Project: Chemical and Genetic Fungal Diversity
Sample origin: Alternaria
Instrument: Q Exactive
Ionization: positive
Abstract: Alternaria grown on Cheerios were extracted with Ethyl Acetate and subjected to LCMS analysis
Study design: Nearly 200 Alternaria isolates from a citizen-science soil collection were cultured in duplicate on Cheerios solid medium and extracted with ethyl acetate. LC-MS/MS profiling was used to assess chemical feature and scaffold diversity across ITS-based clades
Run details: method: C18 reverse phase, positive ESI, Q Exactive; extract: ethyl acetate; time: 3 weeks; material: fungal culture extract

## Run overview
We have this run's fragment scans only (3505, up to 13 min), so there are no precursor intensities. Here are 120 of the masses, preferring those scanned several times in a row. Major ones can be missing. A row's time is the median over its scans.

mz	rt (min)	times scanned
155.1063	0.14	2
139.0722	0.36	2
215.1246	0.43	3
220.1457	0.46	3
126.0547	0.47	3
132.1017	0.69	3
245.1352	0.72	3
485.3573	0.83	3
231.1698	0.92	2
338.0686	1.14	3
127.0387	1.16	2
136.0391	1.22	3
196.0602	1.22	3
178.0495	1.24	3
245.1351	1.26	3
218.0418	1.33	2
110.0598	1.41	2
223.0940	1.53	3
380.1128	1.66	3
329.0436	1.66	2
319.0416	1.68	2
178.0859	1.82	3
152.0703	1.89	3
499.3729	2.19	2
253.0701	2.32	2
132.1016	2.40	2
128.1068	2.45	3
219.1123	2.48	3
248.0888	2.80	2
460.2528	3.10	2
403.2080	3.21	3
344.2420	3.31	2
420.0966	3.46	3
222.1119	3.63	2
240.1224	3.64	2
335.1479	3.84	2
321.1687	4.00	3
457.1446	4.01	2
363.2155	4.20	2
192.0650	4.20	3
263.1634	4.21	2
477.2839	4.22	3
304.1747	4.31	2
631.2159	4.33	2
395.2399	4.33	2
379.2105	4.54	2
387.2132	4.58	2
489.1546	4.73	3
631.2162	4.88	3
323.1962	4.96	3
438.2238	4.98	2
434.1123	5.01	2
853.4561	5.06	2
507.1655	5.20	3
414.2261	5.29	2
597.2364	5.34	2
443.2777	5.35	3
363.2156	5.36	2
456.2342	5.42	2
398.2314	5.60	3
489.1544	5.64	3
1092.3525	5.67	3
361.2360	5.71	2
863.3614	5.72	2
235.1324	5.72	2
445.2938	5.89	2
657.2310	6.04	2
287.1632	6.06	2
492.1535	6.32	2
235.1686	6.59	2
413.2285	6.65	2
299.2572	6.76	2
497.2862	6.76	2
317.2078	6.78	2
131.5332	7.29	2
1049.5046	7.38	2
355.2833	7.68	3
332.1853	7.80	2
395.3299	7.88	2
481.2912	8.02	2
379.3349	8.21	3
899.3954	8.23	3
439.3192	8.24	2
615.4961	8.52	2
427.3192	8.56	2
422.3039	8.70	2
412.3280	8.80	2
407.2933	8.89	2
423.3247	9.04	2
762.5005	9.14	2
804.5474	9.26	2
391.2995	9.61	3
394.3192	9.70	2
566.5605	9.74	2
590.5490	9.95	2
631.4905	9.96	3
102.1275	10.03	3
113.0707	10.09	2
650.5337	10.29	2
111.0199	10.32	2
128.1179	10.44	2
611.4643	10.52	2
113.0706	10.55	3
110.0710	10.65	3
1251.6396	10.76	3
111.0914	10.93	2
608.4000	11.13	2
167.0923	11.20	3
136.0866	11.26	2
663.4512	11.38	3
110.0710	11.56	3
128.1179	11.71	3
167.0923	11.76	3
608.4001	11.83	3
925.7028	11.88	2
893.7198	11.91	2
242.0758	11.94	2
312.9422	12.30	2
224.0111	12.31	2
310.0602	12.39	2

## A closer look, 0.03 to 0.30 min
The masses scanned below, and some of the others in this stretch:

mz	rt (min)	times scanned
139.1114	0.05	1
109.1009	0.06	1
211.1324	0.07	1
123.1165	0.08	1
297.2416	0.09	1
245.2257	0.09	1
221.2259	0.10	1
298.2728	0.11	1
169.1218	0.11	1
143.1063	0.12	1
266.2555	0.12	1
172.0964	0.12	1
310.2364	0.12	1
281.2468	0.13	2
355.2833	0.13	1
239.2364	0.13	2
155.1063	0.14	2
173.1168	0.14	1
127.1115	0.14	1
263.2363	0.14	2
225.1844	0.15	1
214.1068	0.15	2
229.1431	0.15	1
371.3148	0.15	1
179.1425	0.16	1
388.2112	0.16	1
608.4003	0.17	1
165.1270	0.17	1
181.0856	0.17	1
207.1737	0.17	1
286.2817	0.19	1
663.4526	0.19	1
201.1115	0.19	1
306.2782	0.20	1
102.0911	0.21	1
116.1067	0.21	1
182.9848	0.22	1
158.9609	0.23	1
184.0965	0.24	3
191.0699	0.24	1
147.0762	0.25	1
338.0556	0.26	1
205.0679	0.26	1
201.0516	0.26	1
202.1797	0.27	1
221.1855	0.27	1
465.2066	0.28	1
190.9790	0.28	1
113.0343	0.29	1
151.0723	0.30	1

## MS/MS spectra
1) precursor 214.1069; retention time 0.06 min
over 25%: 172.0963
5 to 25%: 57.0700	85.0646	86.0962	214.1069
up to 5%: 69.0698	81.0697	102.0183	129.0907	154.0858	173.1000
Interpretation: The ion is C10H16NO4+. Possibly formed in the source. Estimated probability 1.00.
Fragment ions: 57.0700 C4H9+ | 85.0646 C5H9O+ | 86.0962 C5H12N+ | 172.0963 C8H14NO3+ loss of C2H2O | 214.1069 precursor

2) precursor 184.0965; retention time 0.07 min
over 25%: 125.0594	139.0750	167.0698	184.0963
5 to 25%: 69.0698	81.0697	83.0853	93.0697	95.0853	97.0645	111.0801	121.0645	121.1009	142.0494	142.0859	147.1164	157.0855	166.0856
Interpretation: The ion is C9H14NO3+. Estimated probability 1.00.
Fragment ions: 69.0698 C5H9+ | 81.0697 C6H9+ | 83.0853 C6H11+ | 93.0697 C7H9+ loss of C2H5NO3 | 95.0853 C7H11+ loss of C2H3NO3 | 97.0645 C6H9O+ loss of C3H5NO2 | 111.0801 C7H11O+ loss of C2H3NO2 | 121.0645 C8H9O+ loss of CH5NO2 | 125.0594 C7H9O2+ loss of C2H5NO | 139.0750 C8H11O2+ loss of CH3NO | 142.0494 C6H8NO3+ loss of C3H6 | 142.0859 C7H12NO2+ loss of C2H2O | 157.0855 C8H13O3+ loss of HCN | 166.0856 C9H12NO2+ loss of H2O | 167.0698 C9H11O3+ loss of NH3 | 184.0963 precursor

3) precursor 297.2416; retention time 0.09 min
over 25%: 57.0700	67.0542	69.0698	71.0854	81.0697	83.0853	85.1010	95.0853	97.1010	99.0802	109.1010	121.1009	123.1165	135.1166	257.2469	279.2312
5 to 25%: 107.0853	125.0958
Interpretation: The ion is C18H33O3+. Estimated probability 1.00.
Fragment ions: 57.0700 C4H9+ | 67.0542 C5H7+ | 69.0698 C5H9+ | 71.0854 C5H11+ | 81.0697 C6H9+ | 83.0853 C6H11+ | 85.1010 C6H13+ | 95.0853 C7H11+ | 97.1010 C7H13+ | 99.0802 C6H11O+ | 107.0853 C8H11+ | 109.1010 C8H13+ | 123.1165 C9H15+ | 125.0958 C8H13O+ | 135.1166 C10H15+ | 279.2312 C18H31O2+ loss of H2O

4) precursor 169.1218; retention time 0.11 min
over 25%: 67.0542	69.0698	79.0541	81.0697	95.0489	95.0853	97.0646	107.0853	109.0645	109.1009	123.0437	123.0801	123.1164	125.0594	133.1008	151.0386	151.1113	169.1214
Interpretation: Mass differences fit H2O to 151.1113, 2 H2O to 133.1008, C2H6O to 123.0801, C2H4O2 to 109.1009. Fragments with one fitting formula: 151.1113 C10H15O+, 125.0594 C7H9O2+, 123.1164 C9H15+, 123.0801 C8H11O+, 109.1009 C8H13+, 109.0645 C7H9O+, 107.0853 C8H11+, 97.0646 C6H9O+, 95.0853 C7H11+, 95.0489 C6H7O+, 81.0697 C6H9+, 79.0541 C6H7+, 69.0698 C5H9+, 67.0542 C5H7+.

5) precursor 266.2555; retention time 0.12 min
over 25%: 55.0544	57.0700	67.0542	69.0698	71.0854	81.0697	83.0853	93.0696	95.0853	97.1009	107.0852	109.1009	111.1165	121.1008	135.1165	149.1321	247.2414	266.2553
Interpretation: A weak lead: FA 18:1, C18H34O2, [M+H-H2O]+. What was isolated is the M+1 isotope of that ion. Estimated probability 0.57.

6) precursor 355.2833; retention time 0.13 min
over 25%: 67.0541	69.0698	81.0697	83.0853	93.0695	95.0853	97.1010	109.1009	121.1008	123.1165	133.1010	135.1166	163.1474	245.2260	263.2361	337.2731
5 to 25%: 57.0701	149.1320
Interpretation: C21H39O4+; most likely C21H38O4 as [M+H]+. No structure assigned. Estimated probability 0.97.
Fragment ions: 57.0701 C4H9+ | 67.0541 C5H7+ | 69.0698 C5H9+ | 81.0697 C6H9+ | 83.0853 C6H11+ | 93.0695 C7H9+ | 95.0853 C7H11+ | 97.1010 C7H13+ | 109.1009 C8H13+ | 123.1165 C9H15+ | 133.1010 C10H13+ | 135.1166 C10H15+ | 149.1320 C11H17+ | 163.1474 C12H19+ | 245.2260 C18H29+ | 263.2361 C18H31O+ loss of C3H8O3 | 337.2731 C21H37O3+ loss of H2O

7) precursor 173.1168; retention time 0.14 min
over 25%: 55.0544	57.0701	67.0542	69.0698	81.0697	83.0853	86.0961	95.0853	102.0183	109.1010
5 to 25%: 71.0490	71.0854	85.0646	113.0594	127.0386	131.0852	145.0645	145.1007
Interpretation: Mass differences fit CH2O2 + H2O to 109.1010. Fragments with one fitting formula: 113.0594 C6H9O2+, 109.1010 C8H13+, 95.0853 C7H11+, 85.0646 C5H9O+, 83.0853 C6H11+, 81.0697 C6H9+, 71.0854 C5H11+, 71.0490 C4H7O+, 69.0698 C5H9+, 67.0542 C5H7+, 57.0701 C4H9+, 55.0544 C4H7+.

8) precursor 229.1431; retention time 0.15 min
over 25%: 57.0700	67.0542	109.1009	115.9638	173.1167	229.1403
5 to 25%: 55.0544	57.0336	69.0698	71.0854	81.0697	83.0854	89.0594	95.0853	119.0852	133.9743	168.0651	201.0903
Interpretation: C12H21O4+; most likely C12H20O4 as [M+H]+. No structure assigned. Estimated probability 0.81.
Fragment ions: 55.0544 C4H7+ | 57.0336 C3H5O+ | 57.0700 C4H9+ | 67.0542 C5H7+ | 69.0698 C5H9+ | 71.0854 C5H11+ | 81.0697 C6H9+ | 83.0854 C6H11+ | 89.0594 C4H9O2+ | 95.0853 C7H11+ | 109.1009 C8H13+ | 119.0852 C9H11+ | 173.1167 C9H17O3+ loss of C3H4O | 229.1403 precursor

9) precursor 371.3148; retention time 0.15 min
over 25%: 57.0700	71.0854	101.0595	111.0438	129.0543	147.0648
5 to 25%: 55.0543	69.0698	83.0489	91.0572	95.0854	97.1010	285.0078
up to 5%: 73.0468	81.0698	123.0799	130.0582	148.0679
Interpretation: Formula C22H42O4, ion [M+H]+. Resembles Di(2-ethylhexyl) adipate (C(=O)(CCCCC(=O)OCC(CC)CCCC)OCC(CC)CCCC) but not peak for peak; possibly an isomer. Compound class: Lipids and lipid-like molecules / Fatty Acyls.
Fragment ions: 55.0543 C4H7+ | 57.0700 C4H9+ | 71.0854 C5H11+ | 83.0489 C5H7O+ | 101.0595 C5H9O2+ | 111.0438 C6H7O2+ | 129.0543 C6H9O3+ | 147.0648 C6H11O4+

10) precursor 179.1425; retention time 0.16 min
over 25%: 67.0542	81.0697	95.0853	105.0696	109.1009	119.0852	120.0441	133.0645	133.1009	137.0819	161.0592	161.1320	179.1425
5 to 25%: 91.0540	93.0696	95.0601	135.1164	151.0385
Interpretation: The ion is C12H19O+. Estimated probability 1.00.
Fragment ions: 67.0542 C5H7+ | 81.0697 C6H9+ loss of C6H10O | 91.0540 C7H7+ loss of C5H12O | 93.0696 C7H9+ loss of C5H10O | 95.0853 C7H11+ loss of C5H8O | 105.0696 C8H9+ loss of C4H10O | 109.1009 C8H13+ loss of C4H6O | 119.0852 C9H11+ loss of C3H8O | 133.1009 C10H13+ loss of C2H6O | 135.1164 C10H15+ loss of C2H4O | 161.1320 C12H17+ loss of H2O | 179.1425 precursor

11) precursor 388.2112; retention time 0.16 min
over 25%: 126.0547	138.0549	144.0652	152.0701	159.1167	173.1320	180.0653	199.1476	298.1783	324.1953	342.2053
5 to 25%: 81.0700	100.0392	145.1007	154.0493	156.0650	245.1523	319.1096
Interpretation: The ion is C22H30NO5+. Estimated probability 1.00.
Fragment ions: 81.0700 C6H9+ | 100.0392 C4H6NO2+ | 126.0547 C6H8NO2+ | 138.0549 C7H8NO2+ | 144.0652 C6H10NO3+ | 145.1007 C11H13+ | 152.0701 C8H10NO2+ | 154.0493 C7H8NO3+ | 156.0650 C7H10NO3+ | 159.1167 C12H15+ | 173.1320 C13H17+ | 180.0653 C9H10NO3+ | 199.1476 C15H19+ | 245.1523 C16H21O2+ | 324.1953 C21H26NO2+ loss of CH2O2 + H2O | 342.2053 C21H28NO3+ loss of CH2O2

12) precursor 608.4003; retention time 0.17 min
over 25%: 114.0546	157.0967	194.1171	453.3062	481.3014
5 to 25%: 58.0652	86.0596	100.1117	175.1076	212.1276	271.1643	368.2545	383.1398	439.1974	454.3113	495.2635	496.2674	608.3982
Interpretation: C31H54N5O7+; most likely C31H53N5O7 as [M+H]+. No structure assigned. Estimated probability 0.97. Class: Peptidomimetics.
Fragment ions: 58.0652 C3H8N+ | 86.0596 C4H8NO+ | 100.1117 C6H14N+ | 114.0546 C5H8NO2+ | 157.0967 C7H13N2O2+ | 175.1076 C7H15N2O3+ | 194.1171 C11H16NO2+ | 212.1276 C11H18NO3+ | 271.1643 C13H23N2O4+ | 368.2545 C19H34N3O4+ | 453.3062 C23H41N4O5+ | 481.3014 C24H41N4O6+ | 608.3982 precursor
Possible structures for C31H53N5O7 [M+H]+ (probability): CCC(C)C1NC(=O)C2CCCN2C(=O)C(C(C)CC)OC(=O)CCNC(=O)C(C)N(C)C(=O)C(C(C)CC)N(C)C1=O, p=0.07 | CCC(C)C1N=C(O)C2CCCN2C(=O)C(CC(C)C)OC(=O)CCN=C(O)C(C)N(C)C(=O)C(C(C)CC)N(C)C1=O, p=0.06 | something else, p=0.87

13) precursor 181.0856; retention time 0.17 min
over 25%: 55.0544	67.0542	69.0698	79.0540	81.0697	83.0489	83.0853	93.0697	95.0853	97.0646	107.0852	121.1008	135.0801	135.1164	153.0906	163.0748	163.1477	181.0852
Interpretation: The ion is C10H13O3+. Estimated probability 0.99.
Fragment ions: 55.0544 C4H7+ | 67.0542 C5H7+ | 69.0698 C5H9+ | 79.0540 C6H7+ | 81.0697 C6H9+ | 83.0489 C5H7O+ loss of C5H6O2 | 83.0853 C6H11+ loss of C4H2O3 | 93.0697 C7H9+ loss of C3H4O3 | 95.0853 C7H11+ loss of C3H2O3 | 97.0646 C6H9O+ loss of C4H4O2 | 107.0852 C8H11+ loss of C2H2O3 | 135.0801 C9H11O+ loss of CH2O2 | 153.0906 C9H13O2+ loss of CO | 163.0748 C10H11O2+ loss of H2O | 181.0852 precursor

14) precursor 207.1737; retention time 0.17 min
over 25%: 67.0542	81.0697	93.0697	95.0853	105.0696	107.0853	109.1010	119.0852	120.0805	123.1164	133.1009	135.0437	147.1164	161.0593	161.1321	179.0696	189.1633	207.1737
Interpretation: Formula candidates: C14H23O+ 0.96. Assuming C14H23O+: peaks explained: 189.1633 C14H21+, 161.1321 C12H17+, 147.1164 C11H15+, 133.1009 C10H13+, 123.1164 C9H15+, 119.0852 C9H11+, 109.1010 C8H13+, 107.0853 C8H11+, 105.0696 C8H9+, 95.0853 C7H11+, 93.0697 C7H9+, 81.0697 C6H9+, 67.0542 C5H7+. Mass differences fit H2O to 189.1633, C2H6O to 161.1321.

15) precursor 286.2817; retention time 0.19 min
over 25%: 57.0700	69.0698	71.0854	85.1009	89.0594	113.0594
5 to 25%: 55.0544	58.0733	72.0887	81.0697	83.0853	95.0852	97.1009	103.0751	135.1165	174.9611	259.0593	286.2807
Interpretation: Fragments with one fitting formula: 85.1009 C6H13+, 83.0853 C6H11+, 81.0697 C6H9+, 71.0854 C5H11+, 69.0698 C5H9+, 57.0700 C4H9+, 55.0544 C4H7+.

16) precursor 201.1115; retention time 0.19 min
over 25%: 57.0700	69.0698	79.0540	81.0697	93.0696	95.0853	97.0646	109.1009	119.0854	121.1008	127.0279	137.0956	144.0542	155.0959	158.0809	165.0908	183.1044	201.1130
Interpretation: C10H17O4+; most likely C10H16O4 as [M+H]+. No structure assigned. Estimated probability 0.83.
Fragment ions: 57.0700 C4H9+ | 69.0698 C5H9+ | 79.0540 C6H7+ | 81.0697 C6H9+ | 93.0696 C7H9+ | 95.0853 C7H11+ | 97.0646 C6H9O+ | 109.1009 C8H13+ loss of C2H4O4 | 119.0854 C9H11+ | 137.0956 C9H13O+ loss of CH2O2 + H2O | 165.0908 C10H13O2+ loss of 2 H2O | 201.1130 precursor

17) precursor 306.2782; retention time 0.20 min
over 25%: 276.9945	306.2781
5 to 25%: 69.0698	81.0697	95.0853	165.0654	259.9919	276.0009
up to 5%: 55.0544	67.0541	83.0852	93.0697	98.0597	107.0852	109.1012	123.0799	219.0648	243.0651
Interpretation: Tentative composition C20H36NO+.

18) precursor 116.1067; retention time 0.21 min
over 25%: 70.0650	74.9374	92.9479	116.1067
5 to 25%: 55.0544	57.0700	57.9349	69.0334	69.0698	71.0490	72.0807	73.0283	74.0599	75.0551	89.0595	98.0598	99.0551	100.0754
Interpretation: The ion is C6H14NO+. Possibly formed in the source.

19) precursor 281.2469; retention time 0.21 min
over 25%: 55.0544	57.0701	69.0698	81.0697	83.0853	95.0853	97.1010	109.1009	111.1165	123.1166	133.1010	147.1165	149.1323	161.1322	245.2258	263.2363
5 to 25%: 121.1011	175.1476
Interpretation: The ion is C18H33O2+. Estimated probability 1.00. Class: Fatty Acyls.
Fragment ions: 55.0544 C4H7+ | 57.0701 C4H9+ | 69.0698 C5H9+ | 81.0697 C6H9+ | 83.0853 C6H11+ | 95.0853 C7H11+ | 97.1010 C7H13+ | 109.1009 C8H13+ | 111.1165 C8H15+ | 123.1166 C9H15+ | 133.1010 C10H13+ | 147.1165 C11H15+ | 149.1323 C11H17+ | 245.2258 C18H29+ loss of 2 H2O | 263.2363 C18H31O+ loss of H2O

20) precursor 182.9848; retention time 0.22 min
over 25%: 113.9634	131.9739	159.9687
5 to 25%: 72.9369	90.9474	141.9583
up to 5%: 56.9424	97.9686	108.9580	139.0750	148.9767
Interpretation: Reads as inorganic or metal-containing ion. Estimated probability 0.80.

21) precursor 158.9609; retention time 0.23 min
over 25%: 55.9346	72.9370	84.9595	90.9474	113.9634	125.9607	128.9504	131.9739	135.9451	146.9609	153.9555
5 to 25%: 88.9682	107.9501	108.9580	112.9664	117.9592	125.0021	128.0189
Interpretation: Reads as inorganic or metal-containing ion. Estimated probability 0.80.

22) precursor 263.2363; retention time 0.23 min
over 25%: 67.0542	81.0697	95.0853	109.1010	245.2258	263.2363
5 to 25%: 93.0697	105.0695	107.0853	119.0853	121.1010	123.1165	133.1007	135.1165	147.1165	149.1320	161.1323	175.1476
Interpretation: The ion is C18H31O+. Estimated probability 1.00. Class: Fatty Acyls.
Fragment ions: 67.0542 C5H7+ | 81.0697 C6H9+ | 93.0697 C7H9+ | 95.0853 C7H11+ | 105.0695 C8H9+ | 107.0853 C8H11+ | 109.1010 C8H13+ | 119.0853 C9H11+ | 123.1165 C9H15+ | 133.1007 C10H13+ | 135.1165 C10H15+ | 147.1165 C11H15+ | 149.1320 C11H17+ | 161.1323 C12H17+ | 175.1476 C13H19+ loss of C5H12O | 245.2258 C18H29+ loss of H2O | 263.2363 precursor

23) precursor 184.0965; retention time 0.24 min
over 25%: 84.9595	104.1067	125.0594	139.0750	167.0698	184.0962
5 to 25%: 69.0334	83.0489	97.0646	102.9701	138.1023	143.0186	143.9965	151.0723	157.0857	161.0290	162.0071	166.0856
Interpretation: The ion is C9H14NO3+. Estimated probability 0.98.
Fragment ions: 69.0334 C4H5O+ | 83.0489 C5H7O+ | 97.0646 C6H9O+ loss of C3H5NO2 | 125.0594 C7H9O2+ loss of C2H5NO | 139.0750 C8H11O2+ loss of CH3NO | 157.0857 C8H13O3+ loss of HCN | 166.0856 C9H12NO2+ loss of H2O | 167.0698 C9H11O3+ loss of NH3 | 184.0962 precursor

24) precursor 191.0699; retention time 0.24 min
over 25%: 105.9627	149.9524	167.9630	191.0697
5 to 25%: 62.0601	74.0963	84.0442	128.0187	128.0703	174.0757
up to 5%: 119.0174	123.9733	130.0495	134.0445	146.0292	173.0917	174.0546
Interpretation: Tentative composition C11H11O3+. A better scan would help confirm this. Some main peaks are unassigned, so the spectrum may be mixed.

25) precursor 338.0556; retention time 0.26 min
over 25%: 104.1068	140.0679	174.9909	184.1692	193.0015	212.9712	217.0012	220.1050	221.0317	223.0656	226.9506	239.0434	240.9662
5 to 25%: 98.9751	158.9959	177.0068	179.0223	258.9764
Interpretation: Reads as iron adduct ion (FeC13H18N2O5+). Estimated probability 0.59.

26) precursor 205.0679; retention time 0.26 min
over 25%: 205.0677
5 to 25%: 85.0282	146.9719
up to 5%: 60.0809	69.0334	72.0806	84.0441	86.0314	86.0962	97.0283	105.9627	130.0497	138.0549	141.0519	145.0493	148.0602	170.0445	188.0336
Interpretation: Fragments with one fitting formula: 148.0602 C5H10NO4+, 138.0549 C7H8NO2+, 130.0497 C5H8NO3+, 84.0441 C4H6NO+.

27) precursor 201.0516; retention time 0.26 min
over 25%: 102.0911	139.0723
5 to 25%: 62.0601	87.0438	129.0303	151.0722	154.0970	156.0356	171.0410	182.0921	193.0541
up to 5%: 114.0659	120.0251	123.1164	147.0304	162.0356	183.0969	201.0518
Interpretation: The ion is C10H10NaO3+. Another ion of the same compound would help confirm this. Some main peaks are unassigned, so the spectrum may be mixed.

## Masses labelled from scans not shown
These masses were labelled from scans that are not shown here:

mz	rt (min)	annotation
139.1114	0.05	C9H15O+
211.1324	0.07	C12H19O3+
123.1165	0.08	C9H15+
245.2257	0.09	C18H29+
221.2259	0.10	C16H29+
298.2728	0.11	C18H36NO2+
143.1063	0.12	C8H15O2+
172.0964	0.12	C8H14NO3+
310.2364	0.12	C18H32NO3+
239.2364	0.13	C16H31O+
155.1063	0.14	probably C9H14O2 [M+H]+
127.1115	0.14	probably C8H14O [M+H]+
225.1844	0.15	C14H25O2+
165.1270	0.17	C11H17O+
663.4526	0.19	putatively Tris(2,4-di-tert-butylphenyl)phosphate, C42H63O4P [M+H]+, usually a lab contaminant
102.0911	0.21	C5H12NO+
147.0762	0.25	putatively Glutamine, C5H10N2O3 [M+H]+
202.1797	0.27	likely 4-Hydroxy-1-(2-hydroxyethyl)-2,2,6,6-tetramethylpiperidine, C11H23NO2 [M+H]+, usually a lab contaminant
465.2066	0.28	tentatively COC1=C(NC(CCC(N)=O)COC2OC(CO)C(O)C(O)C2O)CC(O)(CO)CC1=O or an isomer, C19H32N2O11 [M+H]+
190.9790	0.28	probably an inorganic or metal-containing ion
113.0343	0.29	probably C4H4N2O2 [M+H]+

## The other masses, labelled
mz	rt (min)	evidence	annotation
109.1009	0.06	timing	probably [M+H-H2O]+ of the molecule that gives 127.1115 (C8H14O)
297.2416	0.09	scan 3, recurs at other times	C18H33O3+ (perhaps background, or a peak's tail)
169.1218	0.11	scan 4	no label
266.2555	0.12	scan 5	perhaps an isotope peak of C18H33O+
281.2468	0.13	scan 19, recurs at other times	C18H33O2+ (perhaps background, or a peak's tail)
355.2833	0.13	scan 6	probably C21H38O4 [M+H]+
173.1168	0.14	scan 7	no label
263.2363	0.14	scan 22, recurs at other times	C18H31O+ (perhaps background, or a peak's tail)
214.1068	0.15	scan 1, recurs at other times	C10H16NO4+ (perhaps background, or a peak's tail)
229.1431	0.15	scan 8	probably C12H20O4 [M+H]+
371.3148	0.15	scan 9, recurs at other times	tentatively Di(2-ethylhexyl) adipate or an isomer, C22H42O4 [M+H]+, usually a lab contaminant (perhaps background, or a peak's tail)
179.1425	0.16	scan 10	C12H19O+
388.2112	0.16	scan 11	C22H30NO5+
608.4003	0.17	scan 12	probably C31H53N5O7 [M+H]+
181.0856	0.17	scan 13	C10H13O3+
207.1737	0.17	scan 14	no label
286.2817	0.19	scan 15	no label
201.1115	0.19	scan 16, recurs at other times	probably C10H16O4 [M+H]+ (perhaps background, or a peak's tail)
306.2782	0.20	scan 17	tentatively C20H36NO+
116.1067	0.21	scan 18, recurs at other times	probably C6H14NO+ (perhaps background, or a peak's tail)
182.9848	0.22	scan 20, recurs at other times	probably an inorganic or metal-containing ion (perhaps background, or a peak's tail)
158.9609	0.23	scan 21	probably an inorganic or metal-containing ion
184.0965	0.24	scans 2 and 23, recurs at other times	C9H14NO3+ (perhaps background, or a peak's tail)
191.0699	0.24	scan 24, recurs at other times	tentatively C11H11O3+ (the spectrum may be mixed) (perhaps background, or a peak's tail)
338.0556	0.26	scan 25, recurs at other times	probably an iron adduct ion (perhaps background, or a peak's tail)
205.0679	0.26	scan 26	no label
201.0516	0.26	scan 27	probably C10H10NaO3+ (the spectrum may be mixed)
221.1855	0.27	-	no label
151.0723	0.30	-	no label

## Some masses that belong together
- At 0.14 min, 2 masses probably come from one molecule, C8H14O: 127.1115 [M+H]+ and 109.1009 [M+H-H2O]+.